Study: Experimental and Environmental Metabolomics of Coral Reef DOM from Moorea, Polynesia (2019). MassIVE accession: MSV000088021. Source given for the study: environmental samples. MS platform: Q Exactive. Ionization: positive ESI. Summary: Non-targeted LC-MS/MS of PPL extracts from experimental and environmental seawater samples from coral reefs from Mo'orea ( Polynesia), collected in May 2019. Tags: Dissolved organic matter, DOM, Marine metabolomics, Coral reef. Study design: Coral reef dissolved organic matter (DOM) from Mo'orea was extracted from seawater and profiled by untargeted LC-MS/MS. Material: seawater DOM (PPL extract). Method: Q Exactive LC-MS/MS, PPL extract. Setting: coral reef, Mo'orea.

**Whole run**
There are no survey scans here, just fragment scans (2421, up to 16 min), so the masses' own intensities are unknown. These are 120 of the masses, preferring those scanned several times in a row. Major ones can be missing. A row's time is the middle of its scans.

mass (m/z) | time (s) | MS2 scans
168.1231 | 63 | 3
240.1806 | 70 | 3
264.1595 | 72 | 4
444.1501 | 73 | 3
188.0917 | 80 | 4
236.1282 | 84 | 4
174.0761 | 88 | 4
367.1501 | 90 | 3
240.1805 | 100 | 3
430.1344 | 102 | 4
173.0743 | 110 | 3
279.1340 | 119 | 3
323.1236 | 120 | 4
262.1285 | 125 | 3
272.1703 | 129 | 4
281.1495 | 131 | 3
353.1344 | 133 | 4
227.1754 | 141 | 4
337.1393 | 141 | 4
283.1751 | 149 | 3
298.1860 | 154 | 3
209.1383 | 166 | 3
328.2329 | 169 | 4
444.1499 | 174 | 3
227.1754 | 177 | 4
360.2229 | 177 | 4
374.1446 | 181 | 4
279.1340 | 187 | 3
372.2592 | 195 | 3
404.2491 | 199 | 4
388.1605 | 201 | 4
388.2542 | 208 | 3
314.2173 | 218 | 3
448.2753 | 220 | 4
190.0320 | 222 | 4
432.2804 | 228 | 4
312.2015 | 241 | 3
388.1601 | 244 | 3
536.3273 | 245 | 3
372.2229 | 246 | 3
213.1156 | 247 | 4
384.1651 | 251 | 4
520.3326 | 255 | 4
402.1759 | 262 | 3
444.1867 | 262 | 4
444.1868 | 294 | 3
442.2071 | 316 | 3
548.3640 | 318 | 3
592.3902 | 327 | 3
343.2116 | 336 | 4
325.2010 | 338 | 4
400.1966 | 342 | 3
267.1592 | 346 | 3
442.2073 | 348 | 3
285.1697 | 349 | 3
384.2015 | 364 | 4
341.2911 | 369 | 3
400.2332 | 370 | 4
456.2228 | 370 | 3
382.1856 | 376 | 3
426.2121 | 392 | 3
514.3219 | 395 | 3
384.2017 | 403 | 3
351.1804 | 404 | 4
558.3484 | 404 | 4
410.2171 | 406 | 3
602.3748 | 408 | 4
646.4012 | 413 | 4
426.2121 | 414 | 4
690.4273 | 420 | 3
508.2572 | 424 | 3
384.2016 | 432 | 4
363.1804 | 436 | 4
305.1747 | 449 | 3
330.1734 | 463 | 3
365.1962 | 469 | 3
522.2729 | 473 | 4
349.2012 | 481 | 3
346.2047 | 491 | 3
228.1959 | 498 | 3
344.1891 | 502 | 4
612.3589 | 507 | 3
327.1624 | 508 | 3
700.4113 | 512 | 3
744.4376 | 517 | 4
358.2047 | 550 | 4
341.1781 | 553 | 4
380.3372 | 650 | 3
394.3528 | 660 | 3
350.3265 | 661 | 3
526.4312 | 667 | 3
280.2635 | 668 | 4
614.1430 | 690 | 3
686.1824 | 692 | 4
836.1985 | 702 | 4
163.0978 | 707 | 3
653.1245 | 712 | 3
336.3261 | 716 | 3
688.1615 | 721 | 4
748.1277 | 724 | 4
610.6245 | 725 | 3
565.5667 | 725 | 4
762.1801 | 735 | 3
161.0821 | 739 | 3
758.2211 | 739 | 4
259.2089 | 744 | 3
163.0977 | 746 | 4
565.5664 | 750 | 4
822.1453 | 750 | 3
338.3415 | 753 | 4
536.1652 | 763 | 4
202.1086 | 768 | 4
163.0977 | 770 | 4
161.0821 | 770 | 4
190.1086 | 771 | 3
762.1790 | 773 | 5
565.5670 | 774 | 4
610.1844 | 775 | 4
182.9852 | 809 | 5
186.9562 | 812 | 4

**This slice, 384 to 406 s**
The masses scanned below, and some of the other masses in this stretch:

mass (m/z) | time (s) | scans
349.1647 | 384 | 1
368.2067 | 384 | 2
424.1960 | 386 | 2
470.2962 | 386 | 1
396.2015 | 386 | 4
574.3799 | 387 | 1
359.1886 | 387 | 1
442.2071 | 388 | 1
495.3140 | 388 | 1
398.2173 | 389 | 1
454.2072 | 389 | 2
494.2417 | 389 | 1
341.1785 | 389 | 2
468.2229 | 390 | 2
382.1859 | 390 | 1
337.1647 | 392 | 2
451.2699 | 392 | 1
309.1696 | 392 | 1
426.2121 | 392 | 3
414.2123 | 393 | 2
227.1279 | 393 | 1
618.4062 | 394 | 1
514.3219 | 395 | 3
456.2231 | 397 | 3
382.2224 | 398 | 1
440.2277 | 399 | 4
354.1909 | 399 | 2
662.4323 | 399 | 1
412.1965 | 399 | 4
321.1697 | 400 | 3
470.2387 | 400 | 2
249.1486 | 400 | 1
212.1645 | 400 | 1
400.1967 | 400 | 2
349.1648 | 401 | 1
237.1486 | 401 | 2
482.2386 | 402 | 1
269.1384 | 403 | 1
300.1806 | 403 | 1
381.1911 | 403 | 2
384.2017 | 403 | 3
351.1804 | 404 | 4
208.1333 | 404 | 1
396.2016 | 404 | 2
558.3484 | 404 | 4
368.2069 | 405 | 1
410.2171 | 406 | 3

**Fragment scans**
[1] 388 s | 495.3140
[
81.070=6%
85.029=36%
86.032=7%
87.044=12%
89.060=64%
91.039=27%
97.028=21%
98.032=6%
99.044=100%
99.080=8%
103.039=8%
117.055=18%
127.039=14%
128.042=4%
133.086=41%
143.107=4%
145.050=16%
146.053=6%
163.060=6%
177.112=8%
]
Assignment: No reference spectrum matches. No formula scored well. Small ions: 163.060 C6H11O5+, 145.050 C6H9O4+, 133.086 C6H13O3+, 127.039 C6H7O3+, 117.055 C5H9O3+, 103.039 C4H7O3+, 99.080 C6H11O+, 99.044 C5H7O2+, 97.028 C5H5O2+, 91.039 C3H7O3+, 89.060 C4H9O2+, 87.044 C4H7O2+, 85.029 C4H5O2+, 81.070 C6H9+.

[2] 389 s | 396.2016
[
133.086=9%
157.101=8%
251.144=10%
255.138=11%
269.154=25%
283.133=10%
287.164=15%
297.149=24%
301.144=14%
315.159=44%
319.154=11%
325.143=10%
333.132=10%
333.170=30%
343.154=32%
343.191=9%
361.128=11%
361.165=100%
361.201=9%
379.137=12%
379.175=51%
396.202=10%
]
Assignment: Likely formula C20H26O7 ([M+NH4]+, ion C20H30NO7+).
Peak formulas, by exact mass:
396.202: C20H30NO7+ (precursor)
379.175: C20H27O7+ (NH3 lost)
361.165: C20H25O6+ (H2O + NH3 lost)
343.154: C20H23O5+ (2 H2O + NH3 lost)
333.170: C19H25O5+ (CH5NO2 lost)
333.132: C18H21O6+
325.143: C20H21O4+
319.154: C18H23O5+ (C2H7NO2 lost)
315.159: C19H23O4+
301.144: C18H21O4+
297.149: C19H21O3+
287.164: C18H23O3+
283.133: C18H19O3+
269.154: C18H21O2+
255.138: C17H19O2+
251.144: C18H19O+
157.101: C12H13+
133.086: C6H13O3+

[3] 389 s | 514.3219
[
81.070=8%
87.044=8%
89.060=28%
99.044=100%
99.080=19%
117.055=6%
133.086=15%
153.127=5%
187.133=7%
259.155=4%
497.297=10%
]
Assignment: Likely formula C23H44O11 ([M+NH4]+, ion C23H48NO11+).
Peak formulas, by exact mass:
497.297: C23H45O11+ (NH3 lost)
259.155: C13H23O5+
187.133: C10H19O3+
153.127: C10H17O+
133.086: C6H13O3+
117.055: C5H9O3+
99.080: C6H11O+
99.044: C5H7O2+
89.060: C4H9O2+
87.044: C4H7O2+
81.070: C6H9+

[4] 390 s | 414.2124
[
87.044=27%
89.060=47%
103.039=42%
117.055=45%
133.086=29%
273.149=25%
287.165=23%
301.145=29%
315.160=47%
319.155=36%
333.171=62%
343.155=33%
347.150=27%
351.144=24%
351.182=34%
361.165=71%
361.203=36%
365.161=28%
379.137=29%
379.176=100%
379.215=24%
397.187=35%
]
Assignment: Likely formula C20H28O8 ([M+NH4]+, ion C20H32NO8+).
Peak formulas, by exact mass:
397.187: C20H29O8+ (NH3 lost)
379.176: C20H27O7+ (H2O + NH3 lost)
361.165: C20H25O6+ (2 H2O + NH3 lost)
351.144: C18H23O7+
347.150: C19H23O6+
343.155: C20H23O5+
333.171: C19H25O5+
315.160: C19H23O4+
287.165: C18H23O3+
273.149: C17H21O3+
133.086: C6H13O3+
117.055: C5H9O3+
103.039: C4H7O3+
89.060: C4H9O2+
87.044: C4H7O2+

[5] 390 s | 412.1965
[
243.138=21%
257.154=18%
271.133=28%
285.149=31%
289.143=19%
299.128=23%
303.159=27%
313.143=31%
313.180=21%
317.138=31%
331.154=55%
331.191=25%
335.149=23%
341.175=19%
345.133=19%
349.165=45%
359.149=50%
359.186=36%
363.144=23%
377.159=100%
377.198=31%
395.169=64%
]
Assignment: Likely formula C20H26O8 ([M+NH4]+, ion C20H30NO8+).
Peak formulas, by exact mass:
395.169: C20H27O8+ (NH3 lost)
377.159: C20H25O7+ (H2O + NH3 lost)
363.144: C19H23O7+
359.149: C20H23O6+ (2 H2O + NH3 lost)
349.165: C19H25O6+ (CH5NO2 lost)
345.133: C19H21O6+
335.149: C18H23O6+ (C2H7NO2 lost)
331.154: C19H23O5+
317.138: C18H21O5+
313.143: C19H21O4+
303.159: C18H23O4+
299.128: C18H19O4+
289.143: C17H21O4+
285.149: C18H21O3+
271.133: C17H19O3+
257.154: C17H21O2+
243.138: C16H19O2+

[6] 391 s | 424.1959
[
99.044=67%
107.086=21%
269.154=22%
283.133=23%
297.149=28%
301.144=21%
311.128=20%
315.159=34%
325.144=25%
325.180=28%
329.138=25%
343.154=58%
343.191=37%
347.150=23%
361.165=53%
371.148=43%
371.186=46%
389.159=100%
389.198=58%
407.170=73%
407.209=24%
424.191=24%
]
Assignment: Likely formula C21H26O8 ([M+NH4]+, ion C21H30NO8+).
Peak formulas, by exact mass:
407.170: C21H27O8+ (NH3 lost)
389.159: C21H25O7+ (H2O + NH3 lost)
371.148: C21H23O6+ (2 H2O + NH3 lost)
361.165: C20H25O6+ (CH5NO2 lost)
343.154: C20H23O5+
329.138: C19H21O5+
325.144: C20H21O4+
315.159: C19H23O4+
311.128: C19H19O4+
301.144: C18H21O4+
297.149: C19H21O3+
283.133: C18H19O3+
269.154: C18H21O2+
107.086: C8H11+
99.044: C5H7O2+

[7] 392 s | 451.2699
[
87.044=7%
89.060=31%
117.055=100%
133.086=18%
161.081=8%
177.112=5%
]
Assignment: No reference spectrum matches. Ranked ion formulas (unconfirmed): C25H39O7+, score 0.33. Small ions: 161.081 C7H13O4+, 133.086 C6H13O3+, 117.055 C5H9O3+, 89.060 C4H9O2+, 87.044 C4H7O2+.

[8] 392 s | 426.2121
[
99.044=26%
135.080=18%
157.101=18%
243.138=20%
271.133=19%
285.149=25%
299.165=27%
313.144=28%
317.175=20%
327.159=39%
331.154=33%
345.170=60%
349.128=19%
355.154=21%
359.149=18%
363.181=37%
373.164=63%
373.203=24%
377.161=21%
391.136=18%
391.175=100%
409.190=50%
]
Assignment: Likely formula C21H28O8 ([M+NH4]+, ion C21H32NO8+).
Peak formulas, by exact mass:
391.175: C21H27O7+ (H2O + NH3 lost)
377.161: C20H25O7+
373.164: C21H25O6+ (2 H2O + NH3 lost)
363.181: C20H27O6+ (CH5NO2 lost)
359.149: C20H23O6+
355.154: C21H23O5+
349.128: C18H21O7+
345.170: C20H25O5+
331.154: C19H23O5+
327.159: C20H23O4+
317.175: C19H25O4+
313.144: C19H21O4+
299.165: C19H23O3+
285.149: C18H21O3+
243.138: C16H19O2+
157.101: C12H13+
135.080: C9H11O+
99.044: C5H7O2+

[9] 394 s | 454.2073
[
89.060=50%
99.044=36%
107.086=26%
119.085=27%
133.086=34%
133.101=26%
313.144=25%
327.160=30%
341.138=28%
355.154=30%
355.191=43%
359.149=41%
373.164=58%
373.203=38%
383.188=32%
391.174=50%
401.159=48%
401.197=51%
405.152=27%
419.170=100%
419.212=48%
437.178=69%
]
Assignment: Likely formula C22H28O9 ([M+NH4]+, ion C22H32NO9+).
Peak formulas, by exact mass:
419.170: C22H27O8+ (H2O + NH3 lost)
401.159: C22H25O7+ (2 H2O + NH3 lost)
373.164: C21H25O6+
359.149: C20H23O6+
355.154: C21H23O5+
341.138: C20H21O5+
327.160: C20H23O4+
313.144: C19H21O4+
133.101: C10H13+
133.086: C6H13O3+
119.085: C9H11+
107.086: C8H11+
99.044: C5H7O2+
89.060: C4H9O2+

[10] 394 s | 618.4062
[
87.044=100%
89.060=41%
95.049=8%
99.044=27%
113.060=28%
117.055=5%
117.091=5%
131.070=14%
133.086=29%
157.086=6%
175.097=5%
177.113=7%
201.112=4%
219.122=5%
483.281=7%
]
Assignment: Likely formula C28H56O13 ([M+NH4]+, ion C28H60NO13+).
Candidates for C28H56O13 [M+NH4]+, with the chance of each:
CCCCOCCOCCOCCOCCOCCOCCOCCOCCOCCOCCOCCOC(C)=O 0.21
CCCCOCCOCCOCCOCCOCCOCCOCCOCCOCCOCCOCCC(=O)OC 0.04
other 0.75
Peak formulas, by exact mass:
201.112: C10H17O4+
177.113: C8H17O4+
175.097: C8H15O4+
157.086: C8H13O3+
133.086: C6H13O3+
131.070: C6H11O3+
117.091: C6H13O2+
117.055: C5H9O3+
113.060: C6H9O2+
99.044: C5H7O2+
95.049: C6H7O+
89.060: C4H9O2+
87.044: C4H7O2+

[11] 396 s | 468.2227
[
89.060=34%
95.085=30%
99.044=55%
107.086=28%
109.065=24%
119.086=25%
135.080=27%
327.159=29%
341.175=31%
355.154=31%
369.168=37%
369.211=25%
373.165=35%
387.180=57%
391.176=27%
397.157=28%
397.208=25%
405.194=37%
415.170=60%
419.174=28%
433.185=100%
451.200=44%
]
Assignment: Likely formula C23H30O9 ([M+NH4]+, ion C23H34NO9+).
Peak formulas, by exact mass:
433.185: C23H29O8+ (H2O + NH3 lost)
391.176: C21H27O7+ (C2H7NO2 lost)
387.180: C22H27O6+
373.165: C21H25O6+
355.154: C21H23O5+
341.175: C21H25O4+
327.159: C20H23O4+
135.080: C9H11O+
119.086: C9H11+
109.065: C7H9O+
107.086: C8H11+
99.044: C5H7O2+
95.085: C7H11+
89.060: C4H9O2+

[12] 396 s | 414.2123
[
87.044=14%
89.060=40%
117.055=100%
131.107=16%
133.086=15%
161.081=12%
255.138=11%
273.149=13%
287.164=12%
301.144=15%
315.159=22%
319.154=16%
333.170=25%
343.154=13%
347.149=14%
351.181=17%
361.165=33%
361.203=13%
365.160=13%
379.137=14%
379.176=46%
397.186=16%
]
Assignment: Likely formula C20H28O8 ([M+NH4]+, ion C20H32NO8+).
Peak formulas, by exact mass:
397.186: C20H29O8+ (NH3 lost)
379.176: C20H27O7+ (H2O + NH3 lost)
365.160: C19H25O7+
361.165: C20H25O6+ (2 H2O + NH3 lost)
351.181: C19H27O6+ (CH5NO2 lost)
347.149: C19H23O6+
343.154: C20H23O5+
333.170: C19H25O5+
319.154: C18H23O5+
315.159: C19H23O4+
301.144: C18H21O4+
287.164: C18H23O3+
273.149: C17H21O3+
255.138: C17H19O2+
161.081: C7H13O4+
133.086: C6H13O3+
131.107: C7H15O2+
117.055: C5H9O3+
89.060: C4H9O2+
87.044: C4H7O2+

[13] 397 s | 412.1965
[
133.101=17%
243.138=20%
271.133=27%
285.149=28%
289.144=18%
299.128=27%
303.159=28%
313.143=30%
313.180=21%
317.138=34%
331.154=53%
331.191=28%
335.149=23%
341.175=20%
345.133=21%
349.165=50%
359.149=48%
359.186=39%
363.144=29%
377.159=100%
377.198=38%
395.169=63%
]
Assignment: Likely formula C20H26O8 ([M+NH4]+, ion C20H30NO8+).
Peak formulas, by exact mass:
377.159: C20H25O7+ (H2O + NH3 lost)
363.144: C19H23O7+
359.149: C20H23O6+ (2 H2O + NH3 lost)
349.165: C19H25O6+ (CH5NO2 lost)
345.133: C19H21O6+
335.149: C18H23O6+ (C2H7NO2 lost)
331.154: C19H23O5+
317.138: C18H21O5+
313.143: C19H21O4+
303.159: C18H23O4+
299.128: C18H19O4+
289.144: C17H21O4+
285.149: C18H21O3+
271.133: C17H19O3+
243.138: C16H19O2+
133.101: C10H13+

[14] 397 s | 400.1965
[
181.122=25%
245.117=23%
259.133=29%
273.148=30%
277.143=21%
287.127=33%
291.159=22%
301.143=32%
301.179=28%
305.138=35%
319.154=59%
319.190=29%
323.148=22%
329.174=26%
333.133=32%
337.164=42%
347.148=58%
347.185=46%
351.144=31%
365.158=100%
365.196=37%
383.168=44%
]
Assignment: Likely formula C19H26O8 ([M+NH4]+, ion C19H30NO8+).
Peak formulas, by exact mass:
365.158: C19H25O7+ (H2O + NH3 lost)
351.144: C18H23O7+
337.164: C18H25O6+ (CH5NO2 lost)
333.133: C18H21O6+
323.148: C17H23O6+ (C2H7NO2 lost)
319.154: C18H23O5+
305.138: C17H21O5+
301.143: C18H21O4+
291.159: C17H23O4+
287.127: C17H19O4+
277.143: C16H21O4+
273.148: C17H21O3+
259.133: C16H19O3+
181.122: C11H17O2+

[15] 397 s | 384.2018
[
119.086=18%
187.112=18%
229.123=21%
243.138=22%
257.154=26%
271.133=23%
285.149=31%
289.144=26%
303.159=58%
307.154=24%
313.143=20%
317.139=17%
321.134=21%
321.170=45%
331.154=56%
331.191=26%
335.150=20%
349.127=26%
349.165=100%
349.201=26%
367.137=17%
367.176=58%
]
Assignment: Likely formula C19H26O7 ([M+NH4]+, ion C19H30NO7+).
Peak formulas, by exact mass:
367.176: C19H27O7+ (NH3 lost)
349.165: C19H25O6+ (H2O + NH3 lost)
335.150: C18H23O6+
331.154: C19H23O5+ (2 H2O + NH3 lost)
321.170: C18H25O5+ (CH5NO2 lost)
321.134: C17H21O6+
317.139: C18H21O5+
313.143: C19H21O4+
307.154: C17H23O5+ (C2H7NO2 lost)
303.159: C18H23O4+
289.144: C17H21O4+
285.149: C18H21O3+
271.133: C17H19O3+
257.154: C17H21O2+
243.138: C16H19O2+
187.112: C13H15O+
119.086: C9H11+

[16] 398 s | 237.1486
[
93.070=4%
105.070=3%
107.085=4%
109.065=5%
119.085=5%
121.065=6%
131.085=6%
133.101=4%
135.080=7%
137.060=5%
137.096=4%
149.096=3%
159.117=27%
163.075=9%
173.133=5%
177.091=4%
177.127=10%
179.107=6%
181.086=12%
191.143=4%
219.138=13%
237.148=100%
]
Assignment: Level 3: related to the [M+H]+ ion of parthenolide, C=C1C(=O)OC2C1CCC(C)=CCCC1(C)OC21, with -C (-12.0000 Da). So [M+H]+ of C14H20O3. The scaffold is a hypothesis.
Peak formulas, by exact mass:
237.148: C14H21O3+ (precursor)
219.138: C14H19O2+ (H2O lost)
191.143: C13H19O+ (CH2O2 lost)
179.107: C11H15O2+ (C3H6O lost)
177.127: C12H17O+ (C2H4O2 lost)
177.091: C11H13O2+ (C3H8O lost)
173.133: C13H17+ (CH2O2 + H2O lost)
163.075: C10H11O2+ (C4H10O lost)
159.117: C12H15+ (C2H6O3 lost)
149.096: C10H13O+ (C4H8O2 lost)
137.060: C8H9O2+
135.080: C9H11O+
133.101: C10H13+
131.085: C10H11+
121.065: C8H9O+
119.085: C9H11+
109.065: C7H9O+
107.085: C8H11+
105.070: C8H9+
93.070: C7H9+

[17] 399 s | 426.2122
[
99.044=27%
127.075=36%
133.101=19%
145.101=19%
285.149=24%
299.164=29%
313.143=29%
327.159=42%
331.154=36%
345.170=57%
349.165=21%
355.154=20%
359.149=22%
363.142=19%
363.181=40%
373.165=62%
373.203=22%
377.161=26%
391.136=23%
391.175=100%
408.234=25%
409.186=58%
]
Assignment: Likely formula C21H28O8 ([M+NH4]+, ion C21H32NO8+).
Peak formulas, by exact mass:
409.186: C21H29O8+ (NH3 lost)
391.175: C21H27O7+ (H2O + NH3 lost)
377.161: C20H25O7+
373.165: C21H25O6+ (2 H2O + NH3 lost)
363.181: C20H27O6+ (CH5NO2 lost)
359.149: C20H23O6+
355.154: C21H23O5+
349.165: C19H25O6+ (C2H7NO2 lost)
345.170: C20H25O5+
331.154: C19H23O5+
327.159: C20H23O4+
313.143: C19H21O4+
299.164: C19H23O3+
285.149: C18H21O3+
145.101: C11H13+
133.101: C10H13+
127.075: C7H11O2+
99.044: C5H7O2+

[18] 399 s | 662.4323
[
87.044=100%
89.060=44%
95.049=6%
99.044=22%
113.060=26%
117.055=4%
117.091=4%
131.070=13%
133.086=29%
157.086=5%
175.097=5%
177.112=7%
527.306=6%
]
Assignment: Likely formula C30H60O14 ([M+NH4]+, ion C30H64NO14+).
Peak formulas, by exact mass:
177.112: C8H17O4+
175.097: C8H15O4+
157.086: C8H13O3+
133.086: C6H13O3+
131.070: C6H11O3+
117.091: C6H13O2+
117.055: C5H9O3+
113.060: C6H9O2+
99.044: C5H7O2+
95.049: C6H7O+
89.060: C4H9O2+
87.044: C4H7O2+

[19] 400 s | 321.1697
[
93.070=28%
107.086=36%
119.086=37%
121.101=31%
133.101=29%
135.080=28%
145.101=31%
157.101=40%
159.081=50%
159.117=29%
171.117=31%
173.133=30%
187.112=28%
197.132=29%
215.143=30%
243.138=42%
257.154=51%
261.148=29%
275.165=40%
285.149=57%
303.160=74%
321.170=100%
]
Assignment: Composition C18H25O5+; not identified further.
Peak formulas, by exact mass:
321.170: C18H25O5+ (precursor)
303.160: C18H23O4+ (H2O lost)
285.149: C18H21O3+ (2 H2O lost)
275.165: C17H23O3+ (CH2O2 lost)
261.148: C16H21O3+ (C2H4O2 lost)
257.154: C17H21O2+ (CH2O2 + H2O lost)
243.138: C16H19O2+ (C2H6O3 lost)
215.143: C15H19O+
197.132: C15H17+
187.112: C13H15O+
173.133: C13H17+
171.117: C13H15+
159.117: C12H15+
159.081: C11H11O+
157.101: C12H13+
145.101: C11H13+
135.080: C9H11O+
133.101: C10H13+
121.101: C9H13+
119.086: C9H11+
107.086: C8H11+
93.070: C7H9+

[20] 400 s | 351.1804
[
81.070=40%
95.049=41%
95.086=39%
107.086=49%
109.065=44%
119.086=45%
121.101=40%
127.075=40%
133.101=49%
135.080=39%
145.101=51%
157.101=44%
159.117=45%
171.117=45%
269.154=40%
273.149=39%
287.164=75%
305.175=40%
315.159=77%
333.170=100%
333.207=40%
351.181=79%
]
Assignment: Likely formula C19H26O6 ([M+H]+, ion C19H27O6+).
Peak formulas, by exact mass:
351.181: C19H27O6+ (precursor)
333.170: C19H25O5+ (H2O lost)
315.159: C19H23O4+ (2 H2O lost)
305.175: C18H25O4+ (CH2O2 lost)
287.164: C18H23O3+ (CH2O2 + H2O lost)
273.149: C17H21O3+ (C2H6O3 lost)
269.154: C18H21O2+
171.117: C13H15+
159.117: C12H15+
157.101: C12H13+
145.101: C11H13+
135.080: C9H11O+
133.101: C10H13+
127.075: C7H11O2+
121.101: C9H13+
119.086: C9H11+
109.065: C7H9O+
107.086: C8H11+
95.086: C7H11+
95.049: C6H7O+
81.070: C6H9+

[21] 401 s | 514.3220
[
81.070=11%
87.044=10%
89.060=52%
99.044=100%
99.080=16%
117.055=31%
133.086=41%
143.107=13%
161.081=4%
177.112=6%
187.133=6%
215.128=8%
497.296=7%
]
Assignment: Likely formula C23H44O11 ([M+NH4]+, ion C23H48NO11+).
Peak formulas, by exact mass:
497.296: C23H45O11+ (NH3 lost)
215.128: C11H19O4+
187.133: C10H19O3+
177.112: C8H17O4+
161.081: C7H13O4+
143.107: C8H15O2+
133.086: C6H13O3+
117.055: C5H9O3+
99.080: C6H11O+
99.044: C5H7O2+
89.060: C4H9O2+
87.044: C4H7O2+
81.070: C6H9+

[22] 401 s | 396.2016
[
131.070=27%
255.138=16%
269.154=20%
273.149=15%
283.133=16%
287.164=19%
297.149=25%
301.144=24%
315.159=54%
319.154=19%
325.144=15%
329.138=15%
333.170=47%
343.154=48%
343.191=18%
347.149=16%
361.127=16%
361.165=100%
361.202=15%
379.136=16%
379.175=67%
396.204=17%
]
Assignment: Likely formula C20H26O7 ([M+NH4]+, ion C20H30NO7+).
Peak formulas, by exact mass:
396.204: C20H30NO7+ (precursor)
379.175: C20H27O7+ (NH3 lost)
361.165: C20H25O6+ (H2O + NH3 lost)
347.149: C19H23O6+
343.154: C20H23O5+ (2 H2O + NH3 lost)
333.170: C19H25O5+ (CH5NO2 lost)
329.138: C19H21O5+
325.144: C20H21O4+
319.154: C18H23O5+ (C2H7NO2 lost)
315.159: C19H23O4+
301.144: C18H21O4+
297.149: C19H21O3+
287.164: C18H23O3+
283.133: C18H19O3+
273.149: C17H21O3+
269.154: C18H21O2+
255.138: C17H19O2+
131.070: C6H11O3+

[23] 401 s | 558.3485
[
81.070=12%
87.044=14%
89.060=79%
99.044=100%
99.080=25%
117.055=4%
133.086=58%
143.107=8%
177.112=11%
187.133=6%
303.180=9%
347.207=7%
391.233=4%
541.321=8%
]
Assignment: Likely formula C25H48O12 ([M+NH4]+, ion C25H52NO12+).
Peak formulas, by exact mass:
541.321: C25H49O12+ (NH3 lost)
303.180: C15H27O6+
187.133: C10H19O3+
177.112: C8H17O4+
143.107: C8H15O2+
133.086: C6H13O3+
117.055: C5H9O3+
99.080: C6H11O+
99.044: C5H7O2+
89.060: C4H9O2+
87.044: C4H7O2+
81.070: C6H9+

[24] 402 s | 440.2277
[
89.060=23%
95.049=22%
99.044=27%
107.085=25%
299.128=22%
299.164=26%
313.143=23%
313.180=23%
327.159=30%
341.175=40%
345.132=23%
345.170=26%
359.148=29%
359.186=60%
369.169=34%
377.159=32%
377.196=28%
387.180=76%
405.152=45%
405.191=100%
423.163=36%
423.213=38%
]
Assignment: Likely formula C22H30O8 ([M+NH4]+, ion C22H34NO8+).
Peak formulas, by exact mass:
405.191: C22H29O7+ (H2O + NH3 lost)
387.180: C22H27O6+ (2 H2O + NH3 lost)
377.196: C21H29O6+ (CH5NO2 lost)
377.159: C20H25O7+
369.169: C22H25O5+
359.186: C21H27O5+
359.148: C20H23O6+
345.170: C20H25O5+
345.132: C19H21O6+
341.175: C21H25O4+
327.159: C20H23O4+
313.180: C20H25O3+
313.143: C19H21O4+
299.164: C19H23O3+
107.085: C8H11+
99.044: C5H7O2+
95.049: C6H7O+
89.060: C4H9O2+

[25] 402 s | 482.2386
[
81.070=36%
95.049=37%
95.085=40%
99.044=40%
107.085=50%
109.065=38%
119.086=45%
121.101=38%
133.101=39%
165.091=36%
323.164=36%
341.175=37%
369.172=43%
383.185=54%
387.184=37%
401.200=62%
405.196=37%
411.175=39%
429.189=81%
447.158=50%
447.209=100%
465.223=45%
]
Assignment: Likely formula C24H32O9 ([M+NH4]+, ion C24H36NO9+).
Peak formulas, by exact mass:
383.185: C23H27O5+
341.175: C21H25O4+
323.164: C21H23O3+
165.091: C10H13O2+
133.101: C10H13+
121.101: C9H13+
119.086: C9H11+
109.065: C7H9O+
107.085: C8H11+
99.044: C5H7O2+
95.085: C7H11+
95.049: C6H7O+
81.070: C6H9+

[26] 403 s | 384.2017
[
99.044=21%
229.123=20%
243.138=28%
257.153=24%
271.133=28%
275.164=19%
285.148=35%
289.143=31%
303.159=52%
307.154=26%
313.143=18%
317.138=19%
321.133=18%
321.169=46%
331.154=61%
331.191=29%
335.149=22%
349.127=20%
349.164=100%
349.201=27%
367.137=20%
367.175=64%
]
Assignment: Likely formula C19H26O7 ([M+NH4]+, ion C19H30NO7+).
Peak formulas, by exact mass:
367.175: C19H27O7+ (NH3 lost)
349.164: C19H25O6+ (H2O + NH3 lost)
335.149: C18H23O6+
331.154: C19H23O5+ (2 H2O + NH3 lost)
321.169: C18H25O5+ (CH5NO2 lost)
321.133: C17H21O6+
317.138: C18H21O5+
313.143: C19H21O4+
307.154: C17H23O5+ (C2H7NO2 lost)
303.159: C18H23O4+
289.143: C17H21O4+
285.148: C18H21O3+
275.164: C17H23O3+
271.133: C17H19O3+
257.153: C17H21O2+
243.138: C16H19O2+
99.044: C5H7O2+

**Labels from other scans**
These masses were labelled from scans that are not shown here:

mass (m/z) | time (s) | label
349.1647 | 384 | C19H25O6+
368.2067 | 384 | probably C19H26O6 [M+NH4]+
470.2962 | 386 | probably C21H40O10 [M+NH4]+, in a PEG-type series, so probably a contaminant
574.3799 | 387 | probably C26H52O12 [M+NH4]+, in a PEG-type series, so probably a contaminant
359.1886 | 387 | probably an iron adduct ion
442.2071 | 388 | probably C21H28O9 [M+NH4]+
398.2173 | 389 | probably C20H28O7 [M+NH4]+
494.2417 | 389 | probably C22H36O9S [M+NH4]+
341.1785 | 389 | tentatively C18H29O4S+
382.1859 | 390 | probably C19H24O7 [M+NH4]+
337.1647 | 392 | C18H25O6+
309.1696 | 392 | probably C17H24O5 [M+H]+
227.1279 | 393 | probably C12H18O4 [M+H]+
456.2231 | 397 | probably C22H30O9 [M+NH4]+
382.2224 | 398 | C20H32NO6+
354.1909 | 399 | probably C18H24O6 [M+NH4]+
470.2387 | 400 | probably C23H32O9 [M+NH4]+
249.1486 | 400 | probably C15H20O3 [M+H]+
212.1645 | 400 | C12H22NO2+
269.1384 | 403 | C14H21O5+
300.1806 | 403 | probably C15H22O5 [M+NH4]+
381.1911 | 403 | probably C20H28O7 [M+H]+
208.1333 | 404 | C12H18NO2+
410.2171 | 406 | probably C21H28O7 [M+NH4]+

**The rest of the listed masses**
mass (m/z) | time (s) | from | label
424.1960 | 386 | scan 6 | probably C21H26O8 [M+NH4]+
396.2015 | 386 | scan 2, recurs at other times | probably C20H26O7 [M+NH4]+ (perhaps background, or a peak's tail)
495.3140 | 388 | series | probably an ethoxylated polymer, one of a series 44.026 Da apart in neutral mass
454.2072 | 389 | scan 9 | probably C22H28O9 [M+NH4]+
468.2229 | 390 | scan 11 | probably C23H30O9 [M+NH4]+
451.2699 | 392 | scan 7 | unknown
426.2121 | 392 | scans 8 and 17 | probably C21H28O8 [M+NH4]+
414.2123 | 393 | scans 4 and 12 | probably C20H28O8 [M+NH4]+
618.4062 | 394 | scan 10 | probably C28H56O13 [M+NH4]+, in a PEG-type series, so probably a contaminant
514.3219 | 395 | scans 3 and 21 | probably C23H44O11 [M+NH4]+, in a PEG-type series, so probably a contaminant
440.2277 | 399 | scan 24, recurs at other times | probably C22H30O8 [M+NH4]+ (perhaps background, or a peak's tail)
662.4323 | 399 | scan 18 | probably C30H60O14 [M+NH4]+, in a PEG-type series, so probably a contaminant
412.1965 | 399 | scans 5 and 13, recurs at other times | probably C20H26O8 [M+NH4]+ (perhaps background, or a peak's tail)
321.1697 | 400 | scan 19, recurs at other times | C18H25O5+ (perhaps background, or a peak's tail)
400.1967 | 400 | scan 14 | probably C19H26O8 [M+NH4]+
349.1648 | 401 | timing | probably [M+H-H2O]+ of the molecule that gives 384.2017 (C19H26O7)
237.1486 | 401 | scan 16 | probably C14H20O3 [M+H]+
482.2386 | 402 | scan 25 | probably C24H32O9 [M+NH4]+
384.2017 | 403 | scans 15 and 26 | probably C19H26O7 [M+NH4]+
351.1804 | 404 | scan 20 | probably C19H26O6 [M+H]+
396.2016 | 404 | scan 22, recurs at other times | probably C20H26O7 [M+NH4]+ (perhaps background, or a peak's tail)
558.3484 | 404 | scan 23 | probably C25H48O12 [M+NH4]+, in a PEG-type series, so probably a contaminant
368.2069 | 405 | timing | probably [M+NH4]+ of the molecule that gives 351.1804 (C19H26O6)

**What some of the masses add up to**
- At 403 s, 2 masses probably come from one molecule, C19H26O7: 384.2017 [M+NH4]+ and 349.1648 [M+H-H2O]+.
- At 404 s, 2 masses probably come from one molecule, C19H26O6: 351.1804 [M+H]+ and 368.2069 [M+NH4]+.